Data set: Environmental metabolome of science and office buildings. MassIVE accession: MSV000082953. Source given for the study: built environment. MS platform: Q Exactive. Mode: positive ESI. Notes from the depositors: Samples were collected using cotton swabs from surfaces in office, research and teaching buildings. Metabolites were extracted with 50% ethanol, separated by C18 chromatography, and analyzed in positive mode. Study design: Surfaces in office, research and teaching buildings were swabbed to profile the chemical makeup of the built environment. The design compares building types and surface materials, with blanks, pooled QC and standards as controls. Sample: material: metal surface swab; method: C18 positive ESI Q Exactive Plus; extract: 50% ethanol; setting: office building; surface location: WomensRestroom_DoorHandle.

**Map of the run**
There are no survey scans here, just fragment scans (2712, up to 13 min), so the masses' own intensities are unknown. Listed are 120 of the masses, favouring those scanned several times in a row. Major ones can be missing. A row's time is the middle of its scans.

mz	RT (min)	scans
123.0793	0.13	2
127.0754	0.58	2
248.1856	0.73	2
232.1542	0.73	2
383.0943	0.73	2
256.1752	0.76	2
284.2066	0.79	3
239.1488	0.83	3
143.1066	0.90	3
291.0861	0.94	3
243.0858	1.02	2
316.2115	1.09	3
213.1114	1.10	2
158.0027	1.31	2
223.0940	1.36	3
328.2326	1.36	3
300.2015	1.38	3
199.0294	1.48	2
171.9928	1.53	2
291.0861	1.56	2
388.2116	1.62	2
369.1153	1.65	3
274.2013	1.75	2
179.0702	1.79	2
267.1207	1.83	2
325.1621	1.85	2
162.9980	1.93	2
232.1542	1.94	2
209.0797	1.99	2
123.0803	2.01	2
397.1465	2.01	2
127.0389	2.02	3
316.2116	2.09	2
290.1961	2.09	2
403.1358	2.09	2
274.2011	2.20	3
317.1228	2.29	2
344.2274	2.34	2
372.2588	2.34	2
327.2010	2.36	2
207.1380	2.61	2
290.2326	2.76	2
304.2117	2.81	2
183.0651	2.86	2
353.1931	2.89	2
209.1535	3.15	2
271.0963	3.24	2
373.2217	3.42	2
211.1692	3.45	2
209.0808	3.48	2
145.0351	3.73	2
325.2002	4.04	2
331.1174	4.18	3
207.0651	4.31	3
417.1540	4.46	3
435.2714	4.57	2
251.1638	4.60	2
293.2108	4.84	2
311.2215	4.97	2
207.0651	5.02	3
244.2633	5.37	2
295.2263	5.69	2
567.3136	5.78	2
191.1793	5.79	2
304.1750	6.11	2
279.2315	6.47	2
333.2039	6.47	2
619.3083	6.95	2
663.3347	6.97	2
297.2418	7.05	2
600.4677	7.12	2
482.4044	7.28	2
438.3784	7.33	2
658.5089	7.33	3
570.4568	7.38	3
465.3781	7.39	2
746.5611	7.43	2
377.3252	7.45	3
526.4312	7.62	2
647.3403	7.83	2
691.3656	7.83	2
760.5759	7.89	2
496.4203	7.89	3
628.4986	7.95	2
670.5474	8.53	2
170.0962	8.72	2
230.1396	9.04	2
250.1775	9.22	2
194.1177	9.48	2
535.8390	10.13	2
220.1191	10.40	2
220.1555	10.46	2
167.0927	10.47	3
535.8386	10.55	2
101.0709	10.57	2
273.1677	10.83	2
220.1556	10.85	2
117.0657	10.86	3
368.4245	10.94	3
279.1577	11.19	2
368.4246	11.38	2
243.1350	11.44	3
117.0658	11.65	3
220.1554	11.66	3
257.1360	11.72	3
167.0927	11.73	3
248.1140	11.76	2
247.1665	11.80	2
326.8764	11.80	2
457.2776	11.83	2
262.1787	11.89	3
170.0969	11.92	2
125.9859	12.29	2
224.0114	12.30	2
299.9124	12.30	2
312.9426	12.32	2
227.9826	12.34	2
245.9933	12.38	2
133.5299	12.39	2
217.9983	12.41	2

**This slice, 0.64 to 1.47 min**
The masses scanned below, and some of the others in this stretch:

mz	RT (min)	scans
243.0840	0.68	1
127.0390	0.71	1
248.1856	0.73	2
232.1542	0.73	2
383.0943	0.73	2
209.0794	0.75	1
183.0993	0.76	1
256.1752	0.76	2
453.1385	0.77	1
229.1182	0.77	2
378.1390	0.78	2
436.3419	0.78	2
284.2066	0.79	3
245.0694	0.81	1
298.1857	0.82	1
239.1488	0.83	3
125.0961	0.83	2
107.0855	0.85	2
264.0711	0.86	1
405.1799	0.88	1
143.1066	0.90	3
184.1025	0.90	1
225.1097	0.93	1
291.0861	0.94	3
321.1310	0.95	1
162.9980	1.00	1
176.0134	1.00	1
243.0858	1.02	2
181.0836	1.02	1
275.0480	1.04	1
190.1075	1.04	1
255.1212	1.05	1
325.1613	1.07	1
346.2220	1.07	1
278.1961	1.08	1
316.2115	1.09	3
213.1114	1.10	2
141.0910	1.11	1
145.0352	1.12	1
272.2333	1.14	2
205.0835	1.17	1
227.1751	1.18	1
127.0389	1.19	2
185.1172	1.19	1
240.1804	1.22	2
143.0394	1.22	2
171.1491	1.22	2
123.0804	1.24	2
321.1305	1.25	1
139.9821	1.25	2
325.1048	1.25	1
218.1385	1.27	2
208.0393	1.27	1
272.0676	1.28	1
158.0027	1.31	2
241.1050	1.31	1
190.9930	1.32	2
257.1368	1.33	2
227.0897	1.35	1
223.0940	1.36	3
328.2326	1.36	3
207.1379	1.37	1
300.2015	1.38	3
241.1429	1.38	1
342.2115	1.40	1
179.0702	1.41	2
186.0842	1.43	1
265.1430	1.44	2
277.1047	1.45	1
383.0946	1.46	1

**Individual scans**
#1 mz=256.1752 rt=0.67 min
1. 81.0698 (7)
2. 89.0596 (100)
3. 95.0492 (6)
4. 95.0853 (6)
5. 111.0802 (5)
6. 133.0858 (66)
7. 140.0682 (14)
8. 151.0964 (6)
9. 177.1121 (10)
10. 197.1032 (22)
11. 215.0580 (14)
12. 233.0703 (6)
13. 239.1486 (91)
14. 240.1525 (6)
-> [M+NH4]+ of C10H22O6; best candidate, uncertain: pentaethylene glycol, OCCOCCOCCOCCOCCO.
Ranked candidates for C10H22O6 [M+NH4]+:
  0.63 pentaethylene glycol, OCCOCCOCCOCCOCCO
  0.37 not listed
Fragment ions:
  m/z 81.0698 C6H9+
  m/z 89.0596 C4H9O2+
  m/z 95.0492 C6H7O+
  m/z 95.0853 C7H11+
  m/z 111.0802 C7H11O+
  m/z 133.0858 C6H13O3+
  m/z 151.0964 C6H15O4+
  m/z 177.1121 C8H17O4+
  m/z 239.1486 C10H23O6+

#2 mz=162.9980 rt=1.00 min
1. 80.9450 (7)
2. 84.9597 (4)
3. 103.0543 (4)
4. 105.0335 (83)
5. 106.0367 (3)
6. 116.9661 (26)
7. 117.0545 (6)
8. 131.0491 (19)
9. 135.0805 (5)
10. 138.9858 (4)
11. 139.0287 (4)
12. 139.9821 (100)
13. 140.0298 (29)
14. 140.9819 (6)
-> Likely inorganic or metal-containing ion. A better scan would help confirm this.

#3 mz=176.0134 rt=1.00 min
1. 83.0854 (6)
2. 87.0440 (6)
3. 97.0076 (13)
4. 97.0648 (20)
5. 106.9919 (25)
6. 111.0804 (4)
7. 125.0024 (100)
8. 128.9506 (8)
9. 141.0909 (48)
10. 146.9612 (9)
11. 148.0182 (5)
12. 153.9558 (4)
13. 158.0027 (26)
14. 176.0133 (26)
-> Neutral losses: H2O to 158.0027.

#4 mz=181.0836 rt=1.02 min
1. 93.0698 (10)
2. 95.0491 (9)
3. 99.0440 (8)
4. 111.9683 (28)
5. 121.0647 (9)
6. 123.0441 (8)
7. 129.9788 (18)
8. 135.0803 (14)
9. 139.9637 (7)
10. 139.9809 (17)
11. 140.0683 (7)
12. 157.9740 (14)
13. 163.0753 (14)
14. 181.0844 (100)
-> Composition C8H14NaO3+; not identified further. Another ion of the same compound would help confirm this.

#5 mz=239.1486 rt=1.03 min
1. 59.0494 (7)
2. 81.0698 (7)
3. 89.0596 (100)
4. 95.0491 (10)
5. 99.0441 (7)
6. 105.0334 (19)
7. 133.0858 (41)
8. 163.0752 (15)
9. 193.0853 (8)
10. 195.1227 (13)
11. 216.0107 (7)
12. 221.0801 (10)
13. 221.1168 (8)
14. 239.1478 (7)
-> This mass peaks at the same time as that of scan 1, and together they fit one molecule, C10H22O6, as [M+NH4]+ there and [M+H]+ here. [M+H]+ of C10H22O6; a weak lead is pentaethylene glycol, OCCOCCOCCOCCOCCO or something close to it. Likely class: Organooxygen compounds.
Ranked candidates for C10H22O6 [M+H]+:
  0.38 pentaethylene glycol, OCCOCCOCCOCCOCCO
  0.62 not listed
Fragment ions:
  m/z 59.0494 C3H7O+
  m/z 81.0698 C6H9+
  m/z 89.0596 C4H9O2+
  m/z 95.0491 C6H7O+
  m/z 99.0441 C5H7O2+
  m/z 105.0334 C7H5O+
  m/z 133.0858 C6H13O3+
  m/z 195.1227 C8H19O5+
  m/z 239.1478 C10H23O6+ precursor

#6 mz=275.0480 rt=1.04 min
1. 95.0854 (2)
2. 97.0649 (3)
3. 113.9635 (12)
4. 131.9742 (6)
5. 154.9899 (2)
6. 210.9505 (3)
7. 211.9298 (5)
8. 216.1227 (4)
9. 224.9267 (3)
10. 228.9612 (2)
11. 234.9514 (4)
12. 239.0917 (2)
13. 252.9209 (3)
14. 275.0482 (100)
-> No annotation.

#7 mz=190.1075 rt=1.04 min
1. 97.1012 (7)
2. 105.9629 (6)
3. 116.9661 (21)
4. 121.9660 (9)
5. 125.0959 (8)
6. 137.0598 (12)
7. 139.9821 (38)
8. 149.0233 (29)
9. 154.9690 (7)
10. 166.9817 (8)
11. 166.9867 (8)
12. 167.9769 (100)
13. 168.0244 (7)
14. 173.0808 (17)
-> Likely formula C8H12O4 ([M+NH4]+, ion C8H16NO4+). Much of the strong signal is not assigned to this ion.

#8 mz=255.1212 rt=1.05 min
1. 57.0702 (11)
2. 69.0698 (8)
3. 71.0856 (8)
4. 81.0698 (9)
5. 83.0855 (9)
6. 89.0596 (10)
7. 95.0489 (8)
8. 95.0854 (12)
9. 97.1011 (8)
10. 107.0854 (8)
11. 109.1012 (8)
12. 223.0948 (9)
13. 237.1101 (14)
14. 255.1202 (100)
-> Best ion formula, uncertain: C11H20NaO5+. A better scan would help confirm this.
Fragment ions:
  m/z 57.0702 C4H9+
  m/z 69.0698 C5H9+
  m/z 71.0856 C5H11+
  m/z 81.0698 C6H9+
  m/z 83.0855 C6H11+
  m/z 89.0596 C4H9O2+
  m/z 95.0489 C6H7O+
  m/z 95.0854 C7H11+
  m/z 97.1011 C7H13+
  m/z 107.0854 C8H11+
  m/z 109.1012 C8H13+
  m/z 223.0948 C10H16NaO4+
  m/z 237.1101 C11H18NaO4+
  m/z 255.1202 C11H20NaO5+ precursor

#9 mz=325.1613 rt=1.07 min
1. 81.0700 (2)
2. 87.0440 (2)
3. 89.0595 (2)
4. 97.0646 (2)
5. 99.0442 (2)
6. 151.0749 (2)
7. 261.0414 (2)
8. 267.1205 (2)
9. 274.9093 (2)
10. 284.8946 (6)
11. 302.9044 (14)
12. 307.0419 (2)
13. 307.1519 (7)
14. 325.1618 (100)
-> Likely formula C15H26O6 ([M+Na]+, ion C15H26NaO6+).

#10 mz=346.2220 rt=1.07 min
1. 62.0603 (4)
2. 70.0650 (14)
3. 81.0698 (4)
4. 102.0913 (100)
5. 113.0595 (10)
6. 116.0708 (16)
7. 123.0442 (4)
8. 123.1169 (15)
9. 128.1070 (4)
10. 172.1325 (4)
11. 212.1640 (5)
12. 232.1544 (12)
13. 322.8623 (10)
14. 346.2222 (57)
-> Likely formula C17H31NO6 ([M+H]+, ion C17H32NO6+). A better scan would help confirm this.
Ranked candidates for C17H31NO6 [M+H]+:
  0.14 CC1(C)CC(OC(=O)CCC(=O)OCCO)CC(C)(C)N1CCO (in silico)
  0.05 CC1(C)CC(OCCOC(=O)CCC(=O)O)CC(C)(C)N1CCO (in silico)
  0.81 not listed
Fragment ions:
  m/z 70.0650 C4H8N+
  m/z 102.0913 C5H12NO+
  m/z 113.0595 C6H9O2+
  m/z 116.0708 C5H10NO2+
  m/z 123.0442 C7H7O2+
  m/z 123.1169 C9H15+
  m/z 212.1640 C12H22NO2+
  m/z 232.1544 C11H22NO4+
  m/z 346.2222 C17H32NO6+ precursor

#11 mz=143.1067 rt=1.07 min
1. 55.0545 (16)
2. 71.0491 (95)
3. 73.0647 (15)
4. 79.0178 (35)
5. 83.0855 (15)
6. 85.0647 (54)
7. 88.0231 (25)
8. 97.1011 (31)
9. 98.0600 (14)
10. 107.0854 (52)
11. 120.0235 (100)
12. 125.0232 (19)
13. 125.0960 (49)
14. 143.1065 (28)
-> Composition C8H15O2+; not identified further.
Fragment ions:
  m/z 55.0545 C4H7+
  m/z 71.0491 C4H7O+
  m/z 73.0647 C4H9O+
  m/z 83.0855 C6H11+
  m/z 85.0647 C5H9O+
  m/z 97.1011 C7H13+
  m/z 107.0854 C8H11+
  m/z 125.0960 C8H13O+
  m/z 143.1065 C8H15O2+ precursor

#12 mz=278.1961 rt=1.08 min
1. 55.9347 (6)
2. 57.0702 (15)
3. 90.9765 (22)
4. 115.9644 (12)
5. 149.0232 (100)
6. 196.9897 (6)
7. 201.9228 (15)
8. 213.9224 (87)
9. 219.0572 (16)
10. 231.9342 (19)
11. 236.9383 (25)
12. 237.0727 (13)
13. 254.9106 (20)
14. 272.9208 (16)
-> Best ion formula, uncertain: C13H28NO5+. Another ion of the same compound would help confirm this. Much of the strong signal is not assigned to this ion.

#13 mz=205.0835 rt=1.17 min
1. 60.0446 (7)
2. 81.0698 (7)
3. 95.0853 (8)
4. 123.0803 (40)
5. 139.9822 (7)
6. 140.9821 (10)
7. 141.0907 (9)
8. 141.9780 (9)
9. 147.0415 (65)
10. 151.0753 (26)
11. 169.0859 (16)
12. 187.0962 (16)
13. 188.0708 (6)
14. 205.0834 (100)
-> Best ion formula, uncertain: C10H14NaO3+.
Fragment ions:
  m/z 81.0698 C6H9+
  m/z 95.0853 C7H11+
  m/z 123.0803 C8H11O+
  m/z 141.0907 C8H13O2+
  m/z 147.0415 C7H8NaO2+
  m/z 151.0753 C9H11O2+
  m/z 169.0859 C9H13O3+
  m/z 205.0834 C10H14NaO3+ precursor

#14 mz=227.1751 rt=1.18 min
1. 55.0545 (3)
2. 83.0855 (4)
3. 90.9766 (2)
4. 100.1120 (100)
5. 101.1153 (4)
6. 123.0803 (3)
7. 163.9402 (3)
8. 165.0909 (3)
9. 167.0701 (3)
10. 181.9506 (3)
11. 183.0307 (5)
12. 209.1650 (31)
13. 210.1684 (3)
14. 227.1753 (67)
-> [M+H]+ of C12H22N2O2; best candidate, uncertain: 1,8-diazacyclotetradecane-2,7-dione, O=C1CCCCC(=O)NCCCCCCN1.
Ranked candidates for C12H22N2O2 [M+H]+:
  0.62 1,8-diazacyclotetradecane-2,7-dione, O=C1CCCCC(=O)NCCCCCCN1
  0.38 not listed
Fragment ions:
  m/z 83.0855 C6H11+
  m/z 100.1120 C6H14N+
  m/z 209.1650 C12H21N2O+
  m/z 227.1753 C12H23N2O2+ precursor

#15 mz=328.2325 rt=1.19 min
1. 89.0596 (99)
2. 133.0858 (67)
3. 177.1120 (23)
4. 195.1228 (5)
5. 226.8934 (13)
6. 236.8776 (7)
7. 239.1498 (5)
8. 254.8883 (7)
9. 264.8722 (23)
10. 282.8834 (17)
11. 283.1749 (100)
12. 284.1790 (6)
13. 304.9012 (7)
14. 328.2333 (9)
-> Best ion formula, uncertain: C14H34NO7+. Likely class: Organooxygen compounds.
Ranked candidates for C14H30O7 [M+NH4]+:
  0.28 CCOCCOCCOCCOCCOCCOCCO
  0.07 CCC(O)COCCOCCOCCOCCOCCO
  0.65 not listed
Fragment ions:
  m/z 89.0596 C4H9O2+
  m/z 133.0858 C6H13O3+
  m/z 177.1120 C8H17O4+
  m/z 195.1228 C8H19O5+
  m/z 283.1749 C12H27O7+
  m/z 328.2333 C14H34NO7+ precursor

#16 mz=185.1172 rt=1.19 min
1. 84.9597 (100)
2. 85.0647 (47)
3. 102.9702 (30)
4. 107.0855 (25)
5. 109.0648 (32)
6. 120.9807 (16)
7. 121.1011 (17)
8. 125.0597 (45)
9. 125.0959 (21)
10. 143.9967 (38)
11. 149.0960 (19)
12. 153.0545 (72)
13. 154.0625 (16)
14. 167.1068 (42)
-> Likely formula C10H16O3 ([M+H]+, ion C10H17O3+).
Fragment ions:
  m/z 85.0647 C5H9O+
  m/z 107.0855 C8H11+
  m/z 109.0648 C7H9O+
  m/z 121.1011 C9H13+
  m/z 125.0597 C7H9O2+
  m/z 125.0959 C8H13O+
  m/z 149.0960 C10H13O+
  m/z 167.1068 C10H15O2+

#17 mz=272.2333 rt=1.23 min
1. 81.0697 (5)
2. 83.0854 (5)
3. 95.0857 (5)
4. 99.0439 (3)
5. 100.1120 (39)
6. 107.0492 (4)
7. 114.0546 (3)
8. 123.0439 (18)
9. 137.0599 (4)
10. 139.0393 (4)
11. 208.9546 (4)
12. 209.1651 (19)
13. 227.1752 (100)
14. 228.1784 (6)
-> Neutral losses: C2H7N to 227.1752. Fragments with one fitting formula: 100.1120 C6H14N+, 81.0697 C6H9+. Ranked ion formulas (unconfirmed): C14H30N3O2+, score 0.35.

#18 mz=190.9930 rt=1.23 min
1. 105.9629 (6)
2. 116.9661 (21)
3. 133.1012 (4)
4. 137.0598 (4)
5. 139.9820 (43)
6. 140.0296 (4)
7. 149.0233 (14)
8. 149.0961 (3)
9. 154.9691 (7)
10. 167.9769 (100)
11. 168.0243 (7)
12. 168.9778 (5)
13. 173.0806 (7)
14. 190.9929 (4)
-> Likely inorganic or metal-containing ion.

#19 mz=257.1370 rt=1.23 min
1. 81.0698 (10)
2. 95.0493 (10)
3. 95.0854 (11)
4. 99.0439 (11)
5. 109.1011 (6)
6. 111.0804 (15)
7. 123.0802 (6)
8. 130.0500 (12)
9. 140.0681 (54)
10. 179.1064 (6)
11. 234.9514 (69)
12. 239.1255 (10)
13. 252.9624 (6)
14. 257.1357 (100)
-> Neutral losses: H2O to 239.1255, C6H10O5 to 95.0854. Fragments with one fitting formula: 123.0802 C8H11O+, 111.0804 C7H11O+, 109.1011 C8H13+, 99.0439 C5H7O2+, 95.0854 C7H11+, 95.0493 C6H7O+, 81.0698 C6H9+.

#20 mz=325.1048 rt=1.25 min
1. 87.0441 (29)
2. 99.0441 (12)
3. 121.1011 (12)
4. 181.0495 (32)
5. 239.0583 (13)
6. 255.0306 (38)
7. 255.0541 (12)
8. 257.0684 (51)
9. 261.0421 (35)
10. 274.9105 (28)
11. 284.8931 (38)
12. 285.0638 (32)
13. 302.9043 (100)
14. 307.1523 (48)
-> Best ion formula, uncertain: C14H22KO6+. Another ion of the same compound would help confirm this.

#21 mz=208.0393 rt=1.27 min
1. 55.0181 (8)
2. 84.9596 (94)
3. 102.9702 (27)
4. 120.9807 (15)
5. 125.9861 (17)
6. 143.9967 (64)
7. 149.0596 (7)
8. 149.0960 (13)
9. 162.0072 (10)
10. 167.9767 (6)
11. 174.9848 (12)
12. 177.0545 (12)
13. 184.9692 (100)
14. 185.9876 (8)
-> Fragments with one fitting formula: 55.0181 C3H3O+.

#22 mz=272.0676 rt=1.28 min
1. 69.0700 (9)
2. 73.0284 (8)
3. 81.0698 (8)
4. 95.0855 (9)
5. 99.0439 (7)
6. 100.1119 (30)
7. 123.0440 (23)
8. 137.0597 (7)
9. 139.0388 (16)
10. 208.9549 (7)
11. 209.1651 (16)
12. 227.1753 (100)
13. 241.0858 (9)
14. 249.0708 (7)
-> Best ion formula, uncertain: C16H11NNaO2+. Another ion of the same compound would help confirm this.

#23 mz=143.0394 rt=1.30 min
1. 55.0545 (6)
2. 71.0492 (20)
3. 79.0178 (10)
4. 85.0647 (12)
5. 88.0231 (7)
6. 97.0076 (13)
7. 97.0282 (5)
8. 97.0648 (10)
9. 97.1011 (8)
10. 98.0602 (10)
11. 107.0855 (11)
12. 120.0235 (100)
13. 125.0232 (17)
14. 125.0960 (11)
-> Fragments with one fitting formula: 98.0602 C5H8NO+, 97.0648 C6H9O+, 71.0492 C4H7O+.

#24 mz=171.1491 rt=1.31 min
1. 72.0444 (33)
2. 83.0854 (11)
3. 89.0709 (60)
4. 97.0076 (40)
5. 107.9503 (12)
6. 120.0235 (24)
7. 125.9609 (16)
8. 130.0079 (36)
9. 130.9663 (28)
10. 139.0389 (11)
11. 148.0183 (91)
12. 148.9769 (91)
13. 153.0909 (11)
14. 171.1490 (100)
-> Composition C9H19N2O+; not identified further. A better scan would help confirm this. Much of the strong signal is not assigned to this ion.

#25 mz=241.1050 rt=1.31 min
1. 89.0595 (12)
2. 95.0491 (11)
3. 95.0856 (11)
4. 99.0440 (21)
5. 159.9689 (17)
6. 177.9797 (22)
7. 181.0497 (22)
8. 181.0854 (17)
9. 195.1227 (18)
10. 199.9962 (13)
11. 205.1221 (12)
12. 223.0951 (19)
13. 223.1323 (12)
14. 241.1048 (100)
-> Best ion formula, uncertain: C10H18NaO5+.
Fragment ions:
  m/z 89.0595 C4H9O2+
  m/z 95.0491 C6H7O+
  m/z 95.0856 C7H11+
  m/z 99.0440 C5H7O2+
  m/z 181.0854 C10H13O3+
  m/z 241.1048 C10H18NaO5+ precursor

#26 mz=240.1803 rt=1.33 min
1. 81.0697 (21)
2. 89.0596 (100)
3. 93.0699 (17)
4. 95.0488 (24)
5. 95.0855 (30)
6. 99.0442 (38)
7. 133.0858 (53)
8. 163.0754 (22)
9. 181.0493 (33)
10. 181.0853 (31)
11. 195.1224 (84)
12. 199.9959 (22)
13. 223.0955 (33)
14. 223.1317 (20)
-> Likely formula C10H22O5 ([M+NH4]+, ion C10H26NO5+). A better scan would help confirm this.
Fragment ions:
  m/z 81.0697 C6H9+
  m/z 89.0596 C4H9O2+
  m/z 93.0699 C7H9+
  m/z 95.0488 C6H7O+
  m/z 95.0855 C7H11+
  m/z 99.0442 C5H7O2+
  m/z 195.1224 C8H19O5+

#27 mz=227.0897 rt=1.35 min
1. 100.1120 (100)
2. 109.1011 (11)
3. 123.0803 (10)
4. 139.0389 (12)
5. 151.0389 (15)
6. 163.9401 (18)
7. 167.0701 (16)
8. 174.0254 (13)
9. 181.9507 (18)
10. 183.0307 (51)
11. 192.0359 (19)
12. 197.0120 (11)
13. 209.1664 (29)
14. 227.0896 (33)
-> Fragments with one fitting formula: 139.0389 C7H7O3+, 123.0803 C8H11O+, 109.1011 C8H13+.

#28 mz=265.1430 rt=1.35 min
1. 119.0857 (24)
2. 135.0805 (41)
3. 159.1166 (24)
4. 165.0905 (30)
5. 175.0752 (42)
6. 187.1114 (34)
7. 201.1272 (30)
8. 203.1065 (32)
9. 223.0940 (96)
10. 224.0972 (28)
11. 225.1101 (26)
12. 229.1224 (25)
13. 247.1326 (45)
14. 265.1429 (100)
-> Neutral losses: H2O to 247.1326, 2 H2O to 229.1224, CH2O2 + H2O to 201.1272, C6H10O4 to 119.0857. Fragments with one fitting formula: 159.1166 C12H15+, 135.0805 C9H11O+, 119.0857 C9H11+.

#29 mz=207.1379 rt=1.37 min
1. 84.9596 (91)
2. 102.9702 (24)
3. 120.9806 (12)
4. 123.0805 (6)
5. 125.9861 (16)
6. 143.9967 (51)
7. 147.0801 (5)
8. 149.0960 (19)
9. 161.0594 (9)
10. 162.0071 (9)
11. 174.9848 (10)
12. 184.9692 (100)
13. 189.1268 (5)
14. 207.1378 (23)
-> Composition C13H19O2+; not identified further. A better scan would help confirm this. Much of the strong signal is not assigned to this ion.

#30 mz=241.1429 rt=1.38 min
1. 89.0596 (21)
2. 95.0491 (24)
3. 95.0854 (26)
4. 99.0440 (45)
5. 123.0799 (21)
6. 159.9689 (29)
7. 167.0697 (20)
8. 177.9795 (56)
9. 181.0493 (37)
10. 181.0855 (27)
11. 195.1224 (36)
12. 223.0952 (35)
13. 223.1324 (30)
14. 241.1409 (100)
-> Neutral losses: H2O to 223.1324, C6H10O4 to 95.0854. Fragments with one fitting formula: 99.0440 C5H7O2+, 95.0854 C7H11+, 95.0491 C6H7O+, 89.0596 C4H9O2+. Possible markers: 89.0596 (polyethylene glycol unit).

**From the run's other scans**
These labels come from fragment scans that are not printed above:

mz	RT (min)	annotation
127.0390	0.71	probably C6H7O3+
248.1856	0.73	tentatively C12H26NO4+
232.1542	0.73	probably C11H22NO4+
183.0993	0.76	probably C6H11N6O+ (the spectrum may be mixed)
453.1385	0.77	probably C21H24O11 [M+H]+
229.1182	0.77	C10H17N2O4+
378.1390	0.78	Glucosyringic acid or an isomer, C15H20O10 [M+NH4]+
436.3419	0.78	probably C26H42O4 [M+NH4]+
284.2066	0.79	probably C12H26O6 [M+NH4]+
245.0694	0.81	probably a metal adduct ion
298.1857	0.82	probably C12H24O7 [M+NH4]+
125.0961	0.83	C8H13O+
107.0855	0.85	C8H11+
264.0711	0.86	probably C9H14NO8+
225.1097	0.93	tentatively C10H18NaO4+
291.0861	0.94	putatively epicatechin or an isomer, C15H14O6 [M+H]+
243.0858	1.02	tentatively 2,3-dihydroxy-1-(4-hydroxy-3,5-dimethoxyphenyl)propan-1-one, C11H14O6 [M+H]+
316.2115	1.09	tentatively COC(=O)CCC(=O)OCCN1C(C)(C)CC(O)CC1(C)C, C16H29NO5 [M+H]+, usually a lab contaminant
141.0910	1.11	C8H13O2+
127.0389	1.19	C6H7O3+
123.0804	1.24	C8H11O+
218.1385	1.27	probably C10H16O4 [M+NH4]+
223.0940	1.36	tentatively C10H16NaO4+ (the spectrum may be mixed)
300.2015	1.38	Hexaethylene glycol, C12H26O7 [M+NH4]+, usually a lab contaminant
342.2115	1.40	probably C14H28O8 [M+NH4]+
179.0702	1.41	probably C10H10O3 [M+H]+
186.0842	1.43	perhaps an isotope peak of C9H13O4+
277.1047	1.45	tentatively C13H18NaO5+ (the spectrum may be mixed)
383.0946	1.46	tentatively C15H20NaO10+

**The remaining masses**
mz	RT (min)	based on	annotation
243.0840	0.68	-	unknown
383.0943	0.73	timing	probably [M+Na]+ of the molecule that gives 378.1390 (Glucosyringic acid or an isomer)
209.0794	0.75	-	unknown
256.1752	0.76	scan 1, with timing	probably [M+NH4]+ of the molecule that gives 239.1488 (tentatively pentaethylene glycol or an isomer), usually a lab contaminant
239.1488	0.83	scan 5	tentatively pentaethylene glycol or an isomer, C10H22O6 [M+H]+, usually a lab contaminant
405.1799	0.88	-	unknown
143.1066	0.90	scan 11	C8H15O2+
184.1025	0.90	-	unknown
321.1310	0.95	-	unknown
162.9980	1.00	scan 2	probably an inorganic or metal-containing ion
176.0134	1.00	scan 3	unknown
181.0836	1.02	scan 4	probably C8H14NaO3+
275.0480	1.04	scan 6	unknown
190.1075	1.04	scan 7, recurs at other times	probably C8H12O4 [M+NH4]+ (the spectrum may be mixed) (perhaps background, or a peak's tail)
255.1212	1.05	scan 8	tentatively C11H20NaO5+
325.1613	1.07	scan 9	probably C15H26O6 [M+Na]+
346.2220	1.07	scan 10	probably C17H31NO6 [M+H]+
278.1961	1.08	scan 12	tentatively C13H28NO5+ (the spectrum may be mixed)
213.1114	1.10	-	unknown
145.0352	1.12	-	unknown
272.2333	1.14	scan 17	unknown
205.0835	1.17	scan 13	tentatively C10H14NaO3+
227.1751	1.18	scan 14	tentatively 1,8-diazacyclotetradecane-2,7-dione, C12H22N2O2 [M+H]+, usually a lab contaminant
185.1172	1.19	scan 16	probably C10H16O3 [M+H]+
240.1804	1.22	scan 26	probably C10H22O5 [M+NH4]+
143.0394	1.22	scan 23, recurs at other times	unknown (perhaps background, or a peak's tail)
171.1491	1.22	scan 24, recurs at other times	probably C9H19N2O+ (the spectrum may be mixed) (perhaps background, or a peak's tail)
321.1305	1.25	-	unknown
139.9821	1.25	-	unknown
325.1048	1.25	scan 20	tentatively C14H22KO6+
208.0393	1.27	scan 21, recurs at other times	unknown (perhaps background, or a peak's tail)
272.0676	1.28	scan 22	tentatively C16H11NNaO2+
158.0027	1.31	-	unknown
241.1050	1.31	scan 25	tentatively C10H18NaO5+
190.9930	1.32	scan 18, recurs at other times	probably an inorganic or metal-containing ion (perhaps background, or a peak's tail)
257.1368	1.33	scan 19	unknown
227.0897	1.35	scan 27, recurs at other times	unknown (perhaps background, or a peak's tail)
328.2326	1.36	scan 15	tentatively C14H34NO7+
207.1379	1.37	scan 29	probably C13H19O2+ (the spectrum may be mixed)
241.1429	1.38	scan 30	unknown
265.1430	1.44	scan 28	unknown

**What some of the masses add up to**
- At 0.78 min, 2 masses probably come from one molecule, Glucosyringic acid or an isomer (C15H20O10): 378.1390 [M+NH4]+ and 383.0943 [M+Na]+.
- At 0.83 min, 2 masses probably come from one molecule, tentatively pentaethylene glycol or an isomer (C10H22O6), usually a lab contaminant: 239.1488 [M+H]+ and 256.1752 [M+NH4]+.